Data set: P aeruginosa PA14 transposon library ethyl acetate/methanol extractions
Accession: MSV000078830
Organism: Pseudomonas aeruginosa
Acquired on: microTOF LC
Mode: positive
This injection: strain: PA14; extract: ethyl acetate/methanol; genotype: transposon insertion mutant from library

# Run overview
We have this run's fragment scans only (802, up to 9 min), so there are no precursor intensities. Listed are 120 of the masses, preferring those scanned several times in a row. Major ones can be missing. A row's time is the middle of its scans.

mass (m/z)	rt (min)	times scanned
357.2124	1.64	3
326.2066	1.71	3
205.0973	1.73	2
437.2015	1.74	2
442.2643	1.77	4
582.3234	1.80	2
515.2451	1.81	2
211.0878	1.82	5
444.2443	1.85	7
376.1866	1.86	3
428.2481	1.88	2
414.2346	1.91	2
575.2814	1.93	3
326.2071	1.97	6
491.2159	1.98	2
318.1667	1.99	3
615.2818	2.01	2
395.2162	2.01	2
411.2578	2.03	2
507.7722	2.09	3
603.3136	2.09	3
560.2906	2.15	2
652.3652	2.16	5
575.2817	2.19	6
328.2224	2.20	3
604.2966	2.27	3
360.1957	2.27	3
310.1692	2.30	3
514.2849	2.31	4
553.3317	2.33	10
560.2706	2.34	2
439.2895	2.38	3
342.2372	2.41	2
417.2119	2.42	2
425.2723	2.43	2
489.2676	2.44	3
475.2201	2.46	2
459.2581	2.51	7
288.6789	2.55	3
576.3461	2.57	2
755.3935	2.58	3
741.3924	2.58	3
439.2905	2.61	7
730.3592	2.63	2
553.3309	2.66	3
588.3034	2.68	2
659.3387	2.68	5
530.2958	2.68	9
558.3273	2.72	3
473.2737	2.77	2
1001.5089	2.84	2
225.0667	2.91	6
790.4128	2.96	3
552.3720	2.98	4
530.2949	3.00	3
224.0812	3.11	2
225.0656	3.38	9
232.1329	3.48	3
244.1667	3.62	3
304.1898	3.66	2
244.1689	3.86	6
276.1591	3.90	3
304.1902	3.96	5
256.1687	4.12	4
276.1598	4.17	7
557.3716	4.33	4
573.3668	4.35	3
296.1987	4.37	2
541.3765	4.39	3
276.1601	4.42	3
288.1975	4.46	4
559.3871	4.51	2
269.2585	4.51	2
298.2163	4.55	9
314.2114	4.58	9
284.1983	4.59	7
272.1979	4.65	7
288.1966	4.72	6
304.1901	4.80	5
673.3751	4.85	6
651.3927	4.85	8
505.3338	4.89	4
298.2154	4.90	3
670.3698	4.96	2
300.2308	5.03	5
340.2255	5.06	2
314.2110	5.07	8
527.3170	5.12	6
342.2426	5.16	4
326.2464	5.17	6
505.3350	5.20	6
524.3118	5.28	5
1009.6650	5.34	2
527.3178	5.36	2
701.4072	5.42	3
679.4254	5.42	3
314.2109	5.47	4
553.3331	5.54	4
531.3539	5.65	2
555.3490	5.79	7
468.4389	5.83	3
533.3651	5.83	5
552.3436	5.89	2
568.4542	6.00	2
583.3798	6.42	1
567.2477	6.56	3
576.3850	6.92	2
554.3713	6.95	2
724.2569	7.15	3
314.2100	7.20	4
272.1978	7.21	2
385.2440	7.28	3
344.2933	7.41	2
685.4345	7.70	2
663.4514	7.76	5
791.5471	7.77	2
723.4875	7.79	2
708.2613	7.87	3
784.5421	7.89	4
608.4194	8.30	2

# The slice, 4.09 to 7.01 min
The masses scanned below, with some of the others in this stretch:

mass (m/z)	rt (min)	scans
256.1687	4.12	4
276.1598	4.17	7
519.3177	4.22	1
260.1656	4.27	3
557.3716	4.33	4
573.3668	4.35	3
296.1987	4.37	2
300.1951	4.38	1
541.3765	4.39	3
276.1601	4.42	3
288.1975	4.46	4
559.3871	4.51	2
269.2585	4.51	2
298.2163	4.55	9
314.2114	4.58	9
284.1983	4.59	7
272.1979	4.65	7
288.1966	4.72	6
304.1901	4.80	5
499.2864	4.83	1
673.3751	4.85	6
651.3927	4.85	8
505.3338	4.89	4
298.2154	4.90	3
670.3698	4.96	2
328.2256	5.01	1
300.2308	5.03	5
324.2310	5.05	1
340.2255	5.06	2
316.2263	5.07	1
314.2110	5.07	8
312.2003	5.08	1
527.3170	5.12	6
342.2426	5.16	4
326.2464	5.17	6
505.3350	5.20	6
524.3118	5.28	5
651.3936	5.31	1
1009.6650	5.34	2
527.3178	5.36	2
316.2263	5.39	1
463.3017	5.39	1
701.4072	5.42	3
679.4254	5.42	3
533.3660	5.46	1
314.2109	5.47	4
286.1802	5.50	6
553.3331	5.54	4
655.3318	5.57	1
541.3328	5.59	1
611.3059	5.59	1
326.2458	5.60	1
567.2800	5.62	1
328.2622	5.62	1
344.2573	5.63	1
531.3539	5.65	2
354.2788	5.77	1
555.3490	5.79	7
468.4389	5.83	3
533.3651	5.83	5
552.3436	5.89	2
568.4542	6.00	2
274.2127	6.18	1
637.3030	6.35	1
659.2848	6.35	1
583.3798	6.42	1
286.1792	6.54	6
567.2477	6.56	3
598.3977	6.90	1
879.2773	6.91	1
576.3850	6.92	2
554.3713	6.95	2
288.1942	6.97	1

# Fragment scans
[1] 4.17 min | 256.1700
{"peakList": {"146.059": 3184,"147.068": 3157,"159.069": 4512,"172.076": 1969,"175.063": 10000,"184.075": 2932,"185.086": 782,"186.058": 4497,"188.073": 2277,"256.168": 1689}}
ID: The ion is C17H22NO+. A better scan would help confirm this.

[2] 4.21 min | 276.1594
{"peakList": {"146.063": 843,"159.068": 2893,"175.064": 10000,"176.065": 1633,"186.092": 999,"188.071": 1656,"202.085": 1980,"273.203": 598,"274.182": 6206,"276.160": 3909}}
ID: C16H22NO3+; most likely C16H21NO3 as [M+H]+. No structure assigned. Class: Quinolines and derivatives.
Chance of each structure:
2-heptyl-1,3-dihydroxyquinolin-4-one, CCCCCCCc1c(O)c(=O)c2ccccc2n1O as [M+H]+, p=0.14
1-hydroxy-2-(7-hydroxyheptyl)quinolin-1-ium-4-ol, OCCCCCCCc1cc(O)c2ccccc2[n+]1O as [M+H]+, p=0.11
3-hydroxy-2-(7-hydroxyheptyl)-1H-quinolin-4-one, OCCCCCCCc1nc2ccccc2c(O)c1O as [M+H]+ (in silico), p=0.11
other, p=0.64

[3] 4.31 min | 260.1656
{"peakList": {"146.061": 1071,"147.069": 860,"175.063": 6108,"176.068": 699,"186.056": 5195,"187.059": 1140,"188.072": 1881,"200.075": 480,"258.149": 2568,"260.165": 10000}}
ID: C16H22NO2+; most likely C16H21NO2 as [M+H]+. No structure assigned.
Chance of each structure for C16H21NO2 [M+H]+:
2-heptyl-3-hydroxy-4(1H)-Quinolone, CCCCCCCc1nc2ccccc2c(O)c1O, p=0.38
other, p=0.62

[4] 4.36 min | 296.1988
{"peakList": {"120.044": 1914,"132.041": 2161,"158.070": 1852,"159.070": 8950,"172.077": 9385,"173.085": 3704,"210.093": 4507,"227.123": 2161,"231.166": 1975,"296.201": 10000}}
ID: Tentative composition C20H26NO+. A better scan would help confirm this.

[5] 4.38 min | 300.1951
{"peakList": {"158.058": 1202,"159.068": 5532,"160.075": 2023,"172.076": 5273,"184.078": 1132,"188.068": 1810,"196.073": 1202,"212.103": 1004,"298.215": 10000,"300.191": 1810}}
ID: C19H26NO2+; most likely C19H25NO2 as [M+H]+. No structure assigned.

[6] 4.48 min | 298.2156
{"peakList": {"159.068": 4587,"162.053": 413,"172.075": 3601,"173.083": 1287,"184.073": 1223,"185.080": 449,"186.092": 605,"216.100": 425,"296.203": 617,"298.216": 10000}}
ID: [M+H]+ of C20H27NO; a weak lead is CCCCCCCCC=CCc1cc(=O)c2ccccc2[nH]1 or something close to it. Class: Quinolines and derivatives.

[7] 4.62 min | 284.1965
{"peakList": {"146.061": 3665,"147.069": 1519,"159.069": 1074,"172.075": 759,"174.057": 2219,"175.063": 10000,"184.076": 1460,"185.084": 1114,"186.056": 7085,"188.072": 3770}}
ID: Reads as calcium adduct ion (CaC13H30N3O+).

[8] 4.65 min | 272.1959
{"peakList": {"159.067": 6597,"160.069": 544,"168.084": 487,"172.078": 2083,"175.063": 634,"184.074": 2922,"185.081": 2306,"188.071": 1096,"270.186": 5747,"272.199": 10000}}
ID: Reads as magnesium adduct ion (MgC13H27N3Na+). A better scan would help confirm this.

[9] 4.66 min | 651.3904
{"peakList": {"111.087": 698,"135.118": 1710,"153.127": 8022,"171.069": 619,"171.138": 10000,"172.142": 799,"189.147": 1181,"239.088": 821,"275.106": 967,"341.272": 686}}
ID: [M+H]+ of C32H58O13; a weak lead is Rha-Rha-C10-C10, CCCCCCCC(CC(=O)O)OC(=O)CC(CCCCCCC)OC1OC(C)C(O)C(O)C1OC1OC(C)C(O)C(O)C1O or something close to it.

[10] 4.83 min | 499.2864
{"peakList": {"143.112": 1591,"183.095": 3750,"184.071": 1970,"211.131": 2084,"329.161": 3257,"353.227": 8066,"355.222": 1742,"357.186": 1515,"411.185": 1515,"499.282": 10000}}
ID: [M+Na]+ of C24H44O9; a weak lead is CCCCCCCC(CC(=O)O)OC(=O)CC(CCCCC)OC1OC(C)C(O)C(O)C1O or something close to it. Class: Fatty Acyls. A better scan would help confirm this.
Chance of each structure for C24H44O9 [M+Na]+:
CCCCCCCC(CC(=O)O)OC(=O)CC(CCCCC)OC1OC(C)C(O)C(O)C1O, p=0.22
other, p=0.78

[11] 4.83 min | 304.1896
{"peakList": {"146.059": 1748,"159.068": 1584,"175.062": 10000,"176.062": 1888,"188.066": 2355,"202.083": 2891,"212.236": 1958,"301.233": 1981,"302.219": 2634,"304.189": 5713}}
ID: Tentative composition C18H26NO3+.

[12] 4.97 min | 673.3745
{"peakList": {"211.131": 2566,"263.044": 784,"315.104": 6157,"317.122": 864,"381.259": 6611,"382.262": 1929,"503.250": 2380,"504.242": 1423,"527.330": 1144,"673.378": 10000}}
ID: This mass peaks at the same time as that of scan 9, and together they fit one molecule, C32H58O13, as [M+H]+ there and [M+Na]+ here. So this ion is probably C32H58NaO13+.
Chance of each structure for C32H58O13 [M+Na]+:
Rha-Rha-C10-C10, CCCCCCCC(CC(=O)O)OC(=O)CC(CCCCCCC)OC1OC(C)C(O)C(O)C1OC1OC(C)C(O)C(O)C1O, p=0.38
CCCCCCCC(CC(=O)O)OC(=O)CC(CCCCCCC)OC1OC(C)C(O)C(OC2OC(C)C(O)C(O)C2O)C1O, p=0.04
CCCCCC(C)C(CC(=O)O)OC(=O)CC(OC1OC(C)C(O)C(O)C1OC1OC(C)C(O)C(O)C1O)C(C)CCCCC, p=0.04
other, p=0.54

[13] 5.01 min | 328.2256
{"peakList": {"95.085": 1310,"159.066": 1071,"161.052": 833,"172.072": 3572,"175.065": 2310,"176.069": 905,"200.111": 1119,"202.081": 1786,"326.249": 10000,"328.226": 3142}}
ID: The ion is C21H30NO2+. A better scan would help confirm this. Some main peaks are unassigned, so the spectrum may be mixed.

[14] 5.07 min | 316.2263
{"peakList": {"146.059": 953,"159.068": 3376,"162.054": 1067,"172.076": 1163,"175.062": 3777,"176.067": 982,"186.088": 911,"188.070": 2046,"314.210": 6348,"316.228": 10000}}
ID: C20H30NO2+; most likely C20H29NO2 as [M+H]+. No structure assigned. Class: Quinolines and derivatives.
Chance of each structure for C20H29NO2 [M+H]+:
1-hydroxy-2-undecylquinolin-4-one, CCCCCCCCCCCc1cc(=O)c2ccccc2n1O, p=0.50
3-hydroxy-2-undecyl-1H-quinolin-4-one, CCCCCCCCCCCc1[nH]c2ccccc2c(=O)c1O, p=0.07
2-decyl-1-hydroxy-3-methylquinolin-4-one, CCCCCCCCCCc1c(C)c(=O)c2ccccc2n1O, p=0.04
other, p=0.39

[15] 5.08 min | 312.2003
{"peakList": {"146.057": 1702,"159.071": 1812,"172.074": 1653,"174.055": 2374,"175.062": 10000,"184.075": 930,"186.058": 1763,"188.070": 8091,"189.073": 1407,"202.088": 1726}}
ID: Tentative composition C20H26NO2+. A better scan would help confirm this.

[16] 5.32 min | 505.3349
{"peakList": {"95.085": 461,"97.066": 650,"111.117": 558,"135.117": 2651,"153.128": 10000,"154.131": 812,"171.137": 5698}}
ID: [M+H]+ of C26H48O9; probably Rha-C10-C10, CCCCCCCC(CC(=O)O)OC(=O)CC(CCCCCCC)OC1OC(C)C(O)C(O)C1O or a near isomer. Class: Fatty Acyls.

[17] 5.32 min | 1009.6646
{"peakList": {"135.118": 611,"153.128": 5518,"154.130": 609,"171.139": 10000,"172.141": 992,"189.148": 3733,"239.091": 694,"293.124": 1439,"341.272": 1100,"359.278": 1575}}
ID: Tentative composition C52H97O18+.

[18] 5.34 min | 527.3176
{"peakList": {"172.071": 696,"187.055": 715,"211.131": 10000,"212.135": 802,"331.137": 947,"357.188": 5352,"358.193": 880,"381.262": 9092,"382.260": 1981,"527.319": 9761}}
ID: [M+Na]+ of C26H48O9; probably Rha-C10-C10, CCCCCCCC(CC(=O)O)OC(=O)CC(CCCCCCC)OC1OC(C)C(O)C(O)C1O or a near isomer.

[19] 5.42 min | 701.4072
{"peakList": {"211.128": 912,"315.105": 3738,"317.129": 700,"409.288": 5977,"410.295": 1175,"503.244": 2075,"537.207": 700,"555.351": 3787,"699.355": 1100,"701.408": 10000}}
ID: C34H62NaO13+; most likely C34H62O13 as [M+Na]+. No structure assigned. Class: Fatty Acyls. A better scan would help confirm this.
Chance of each structure for C34H62O13 [M+Na]+:
CCCCCCCCCC(CC(=O)O)OC(=O)CC(CCCCCCC)OC1OC(C)C(O)C(O)C1OC1OC(C)C(O)C(O)C1O, p=0.28
other, p=0.72

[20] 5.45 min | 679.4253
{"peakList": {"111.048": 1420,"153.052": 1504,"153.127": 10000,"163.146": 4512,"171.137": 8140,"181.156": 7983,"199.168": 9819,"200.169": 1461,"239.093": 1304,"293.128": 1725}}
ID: Elutes with scan 19, and the two masses fit one molecule, C34H62O13, as [M+Na]+ there and [M+H]+ here. [M+H]+ of C34H62O13; a weak lead is CCCCCCCCCC(CC(=O)OC(CCCCCCC)CC(=O)O)OC1OC(C)C(O)C(O)C1OC1OC(C)C(O)C(O)C1O or something close to it.
Chance of each structure for C34H62O13 [M+H]+:
CCCCCCCCCC(CC(=O)OC(CCCCCCC)CC(=O)O)OC1OC(C)C(O)C(O)C1OC1OC(C)C(O)C(O)C1O, p=0.17
CCCCCCCCCC(CC(=O)O)OC(=O)CC(CCCCCCC)OC1OC(C)C(O)C(O)C1OC1OC(C)C(O)C(O)C1O, p=0.14
other, p=0.69

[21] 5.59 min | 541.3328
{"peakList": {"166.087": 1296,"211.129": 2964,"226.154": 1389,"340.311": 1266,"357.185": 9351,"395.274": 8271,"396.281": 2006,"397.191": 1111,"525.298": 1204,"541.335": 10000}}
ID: Tentative composition C27H50NaO9+. A better scan would help confirm this.
Chance of each structure for C27H50O9 [M+Na]+:
CCCCCCCCC(CC(=O)O)OC(=O)CC(CCCCCCC)OC1OC(C)C(O)C(O)C1O (in silico), p=0.09
CCCCCCCC(CC(=O)OC)OC(=O)CC(CCCCCCC)OC1OC(C)C(O)C(O)C1O (in silico), p=0.03
other, p=0.88

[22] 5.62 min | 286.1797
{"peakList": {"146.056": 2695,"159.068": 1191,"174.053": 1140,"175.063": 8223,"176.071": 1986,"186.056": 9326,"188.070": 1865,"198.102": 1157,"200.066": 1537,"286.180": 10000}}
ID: Tentative composition C18H24NO2+.
Chance of each structure for C18H23NO2 [M+H]+:
1-hydroxy-2-(non-1-en-1-yl)quinolin-4-one, CCCCCCCC=Cc1cc(=O)c2ccccc2n1O, p=0.15
1-hydroxy-2-[(E)-non-2-enyl]quinolin-4-one, CCCCCCC=CCc1cc(=O)c2ccccc2n1O, p=0.12
other, p=0.73

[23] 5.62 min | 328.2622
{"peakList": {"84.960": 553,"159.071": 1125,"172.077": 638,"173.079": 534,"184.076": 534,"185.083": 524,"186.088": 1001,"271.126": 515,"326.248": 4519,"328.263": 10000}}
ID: Tentative composition C22H34NO+.

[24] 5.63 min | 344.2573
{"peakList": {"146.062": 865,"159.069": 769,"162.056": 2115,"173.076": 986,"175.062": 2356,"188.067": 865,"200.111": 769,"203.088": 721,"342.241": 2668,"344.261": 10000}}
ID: Tentative composition C22H34NO2+.

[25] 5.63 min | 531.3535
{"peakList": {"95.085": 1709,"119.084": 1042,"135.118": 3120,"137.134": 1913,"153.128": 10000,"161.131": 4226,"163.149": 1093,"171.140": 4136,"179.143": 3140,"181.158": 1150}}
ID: C28H51O9+; most likely C28H50O9 as [M+H]+. No structure assigned. Class: Fatty Acyls.

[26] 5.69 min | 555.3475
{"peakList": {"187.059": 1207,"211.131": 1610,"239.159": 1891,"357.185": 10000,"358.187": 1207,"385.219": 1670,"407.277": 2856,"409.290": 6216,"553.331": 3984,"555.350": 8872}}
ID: [M+Na]+ of C28H52O9; a weak lead is CCCCCCCCCC(CC(=O)O)OC(=O)CC(CCCCCCC)OC1OC(C)C(O)C(O)C1O or something close to it. Class: Fatty Acyls.
Chance of each structure for C28H52O9 [M+Na]+:
CCCCCCCCCC(CC(=O)O)OC(=O)CC(CCCCCCC)OC1OC(C)C(O)C(O)C1O, p=0.44
CCCCCCCCCC(CC(=O)OC(CCCCCCC)CC(=O)O)OC1OC(C)C(O)C(O)C1O, p=0.11
other, p=0.45

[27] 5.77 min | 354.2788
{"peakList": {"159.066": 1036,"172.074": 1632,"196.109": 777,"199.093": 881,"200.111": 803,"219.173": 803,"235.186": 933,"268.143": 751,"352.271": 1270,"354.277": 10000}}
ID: The ion is C24H36NO+. A better scan would help confirm this.

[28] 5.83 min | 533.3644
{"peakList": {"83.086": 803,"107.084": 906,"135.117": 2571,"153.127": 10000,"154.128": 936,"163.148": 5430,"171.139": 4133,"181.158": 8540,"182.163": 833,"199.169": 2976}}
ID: Elutes with scan 26, and together they fit one molecule, C28H52O9, as [M+Na]+ there and [M+H]+ here. Going by this scan only: [M+H]+ of C28H52O9; a weak lead is CCCCCCCCCC(CC(=O)OC(CCCCCCC)CC(=O)O)OC1OC(C)C(O)C(O)C1O or something close to it. Class: Fatty Acyls.
Chance of each structure for C28H52O9 [M+H]+:
CCCCCCCCCC(CC(=O)OC(CCCCCCC)CC(=O)O)OC1OC(C)C(O)C(O)C1O, p=0.26
CCCCCCCCCC(CC(=O)O)OC(=O)CC(CCCCCCC)OC1OC(C)C(O)C(O)C1O, p=0.18
other, p=0.56

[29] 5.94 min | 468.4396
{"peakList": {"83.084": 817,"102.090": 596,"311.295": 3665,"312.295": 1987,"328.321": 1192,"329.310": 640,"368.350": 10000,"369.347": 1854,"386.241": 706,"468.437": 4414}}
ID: [M+H]+ of C29H57NO3; a weak lead is CCCCCCCCCCCCCCCCCC(=O)OCCN1C(C)(C)CC(O)CC1(C)C or something close to it.

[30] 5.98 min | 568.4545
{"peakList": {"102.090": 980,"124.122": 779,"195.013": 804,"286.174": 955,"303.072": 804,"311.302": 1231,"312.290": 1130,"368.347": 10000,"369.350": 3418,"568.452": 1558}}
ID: Tentative composition C33H62NO6+. A better scan would help confirm this.

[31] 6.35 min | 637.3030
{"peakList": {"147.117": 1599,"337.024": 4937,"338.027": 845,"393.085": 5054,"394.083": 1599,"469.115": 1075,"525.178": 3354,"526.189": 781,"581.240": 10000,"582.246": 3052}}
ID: Tentative composition C23H46N6NaO13+. A better scan would help confirm this.

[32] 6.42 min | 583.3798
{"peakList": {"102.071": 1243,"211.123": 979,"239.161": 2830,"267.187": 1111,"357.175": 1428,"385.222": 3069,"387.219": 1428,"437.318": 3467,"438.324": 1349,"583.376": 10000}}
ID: Tentative composition C30H56NaO9+. A better scan would help confirm this.

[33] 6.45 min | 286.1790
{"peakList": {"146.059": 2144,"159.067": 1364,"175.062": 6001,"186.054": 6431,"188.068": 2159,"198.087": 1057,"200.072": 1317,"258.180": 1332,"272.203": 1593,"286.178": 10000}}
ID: Tentative composition C18H24NO2+.
Chance of each structure for C18H23NO2 [M+H]+:
1-hydroxy-2-(non-1-en-1-yl)quinolin-4-one, CCCCCCCC=Cc1cc(=O)c2ccccc2n1O, p=0.21
other, p=0.79

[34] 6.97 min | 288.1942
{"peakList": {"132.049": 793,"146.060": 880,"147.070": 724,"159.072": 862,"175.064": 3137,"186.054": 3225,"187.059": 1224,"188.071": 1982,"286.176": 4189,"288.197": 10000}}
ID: The ion is C18H26NO2+.

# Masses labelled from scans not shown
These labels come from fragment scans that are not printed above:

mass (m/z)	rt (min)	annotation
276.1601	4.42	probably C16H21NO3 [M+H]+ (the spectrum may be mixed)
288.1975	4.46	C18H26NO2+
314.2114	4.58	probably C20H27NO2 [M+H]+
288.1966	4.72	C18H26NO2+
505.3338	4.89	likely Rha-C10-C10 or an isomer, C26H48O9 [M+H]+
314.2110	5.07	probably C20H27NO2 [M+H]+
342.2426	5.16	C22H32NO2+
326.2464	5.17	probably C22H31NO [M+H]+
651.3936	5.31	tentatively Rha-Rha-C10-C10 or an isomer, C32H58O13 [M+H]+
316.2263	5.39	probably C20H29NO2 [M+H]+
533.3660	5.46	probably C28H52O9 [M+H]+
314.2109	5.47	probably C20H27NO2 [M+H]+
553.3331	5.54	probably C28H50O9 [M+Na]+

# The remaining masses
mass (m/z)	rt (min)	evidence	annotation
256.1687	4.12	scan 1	probably C17H22NO+
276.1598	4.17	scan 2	probably C16H21NO3 [M+H]+
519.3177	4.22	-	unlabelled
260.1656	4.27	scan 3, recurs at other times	probably C16H21NO2 [M+H]+ (perhaps background, or a peak's tail)
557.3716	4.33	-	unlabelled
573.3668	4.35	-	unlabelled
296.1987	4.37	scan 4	tentatively C20H26NO+
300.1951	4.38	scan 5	probably C19H25NO2 [M+H]+
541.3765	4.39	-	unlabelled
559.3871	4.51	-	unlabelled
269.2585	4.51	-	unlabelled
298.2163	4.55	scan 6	tentatively CCCCCCCCC=CCc1cc(=O)c2ccccc2[nH]1 or an isomer, C20H27NO [M+H]+
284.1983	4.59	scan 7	probably a calcium adduct ion
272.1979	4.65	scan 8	probably a magnesium adduct ion
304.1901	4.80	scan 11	tentatively C18H26NO3+
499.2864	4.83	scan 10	tentatively CCCCCCCC(CC(=O)O)OC(=O)CC(CCCCC)OC1OC(C)C(O)C(O)C1O or an isomer, C24H44O9 [M+Na]+
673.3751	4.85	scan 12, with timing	probably [M+Na]+ of the molecule that gives 651.3927 (tentatively Rha-Rha-C10-C10 or an isomer)
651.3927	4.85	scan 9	tentatively Rha-Rha-C10-C10 or an isomer, C32H58O13 [M+H]+
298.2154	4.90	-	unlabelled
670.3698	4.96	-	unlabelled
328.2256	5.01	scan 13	probably C21H30NO2+ (the spectrum may be mixed)
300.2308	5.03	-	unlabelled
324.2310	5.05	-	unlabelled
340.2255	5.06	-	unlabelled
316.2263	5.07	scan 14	probably C20H29NO2 [M+H]+
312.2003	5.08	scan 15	tentatively C20H26NO2+
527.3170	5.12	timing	probably [M+Na]+ of the molecule that gives 505.3350 (likely Rha-C10-C10 or an isomer)
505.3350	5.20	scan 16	likely Rha-C10-C10 or an isomer, C26H48O9 [M+H]+
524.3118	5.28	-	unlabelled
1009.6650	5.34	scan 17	tentatively C52H97O18+
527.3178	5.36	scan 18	likely Rha-C10-C10 or an isomer, C26H48O9 [M+Na]+
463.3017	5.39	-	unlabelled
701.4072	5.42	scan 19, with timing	probably [M+Na]+ of the molecule that gives 679.4254 (C34H62O13)
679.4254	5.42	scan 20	tentatively CCCCCCCCCC(CC(=O)OC(CCCCCCC)CC(=O)O)OC1OC(C)C(O)C(O)C1OC1OC(C)C(O)C(O)C1O or an isomer, C34H62O13 [M+H]+
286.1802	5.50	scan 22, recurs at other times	tentatively C18H24NO2+ (perhaps background, or a peak's tail)
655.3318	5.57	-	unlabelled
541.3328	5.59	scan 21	tentatively C27H50NaO9+
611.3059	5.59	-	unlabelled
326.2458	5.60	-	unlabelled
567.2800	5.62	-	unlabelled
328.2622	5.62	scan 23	tentatively C22H34NO+
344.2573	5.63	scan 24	tentatively C22H34NO2+
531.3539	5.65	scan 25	probably C28H50O9 [M+H]+
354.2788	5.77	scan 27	probably C24H36NO+
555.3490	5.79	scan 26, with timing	tentatively CCCCCCCCCC(CC(=O)O)OC(=O)CC(CCCCCCC)OC1OC(C)C(O)C(O)C1O or an isomer, C28H52O9 [M+Na]+, though it may just be [M+Na]+ of the molecule that gives 533.3651 (C28H52O9)
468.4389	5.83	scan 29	tentatively CCCCCCCCCCCCCCCCCC(=O)OCCN1C(C)(C)CC(O)CC1(C)C or an isomer, C29H57NO3 [M+H]+, usually a lab contaminant
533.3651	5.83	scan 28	tentatively CCCCCCCCCC(CC(=O)OC(CCCCCCC)CC(=O)O)OC1OC(C)C(O)C(O)C1O or an isomer, C28H52O9 [M+H]+
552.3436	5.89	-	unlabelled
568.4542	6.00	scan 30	tentatively C33H62NO6+
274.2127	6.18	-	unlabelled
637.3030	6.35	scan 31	tentatively C23H46N6NaO13+
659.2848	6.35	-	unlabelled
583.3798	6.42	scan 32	tentatively C30H56NaO9+
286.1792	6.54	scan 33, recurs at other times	tentatively C18H24NO2+ (perhaps background, or a peak's tail)
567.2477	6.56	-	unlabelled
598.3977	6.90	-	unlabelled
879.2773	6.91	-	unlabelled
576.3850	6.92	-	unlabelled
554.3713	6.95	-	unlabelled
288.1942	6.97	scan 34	probably C18H26NO2+

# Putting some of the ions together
- At 4.85 min, 2 masses probably come from one molecule, tentatively Rha-Rha-C10-C10 or an isomer (C32H58O13): 651.3927 [M+H]+ and 673.3751 [M+Na]+.
- At 5.20 min, 2 masses probably come from one molecule, likely Rha-C10-C10 or an isomer (C26H48O9): 505.3350 [M+H]+ and 527.3170 [M+Na]+.
- At 5.42 min, 2 masses probably come from one molecule, tentatively CCCCCCCCCC(CC(=O)OC(CCCCCCC)CC(=O)O)OC1OC(C)C(O)C(O)C1OC1OC(C)C(O)C(O)C1O or an isomer (C34H62O13): 679.4254 [M+H]+ and 701.4072 [M+Na]+.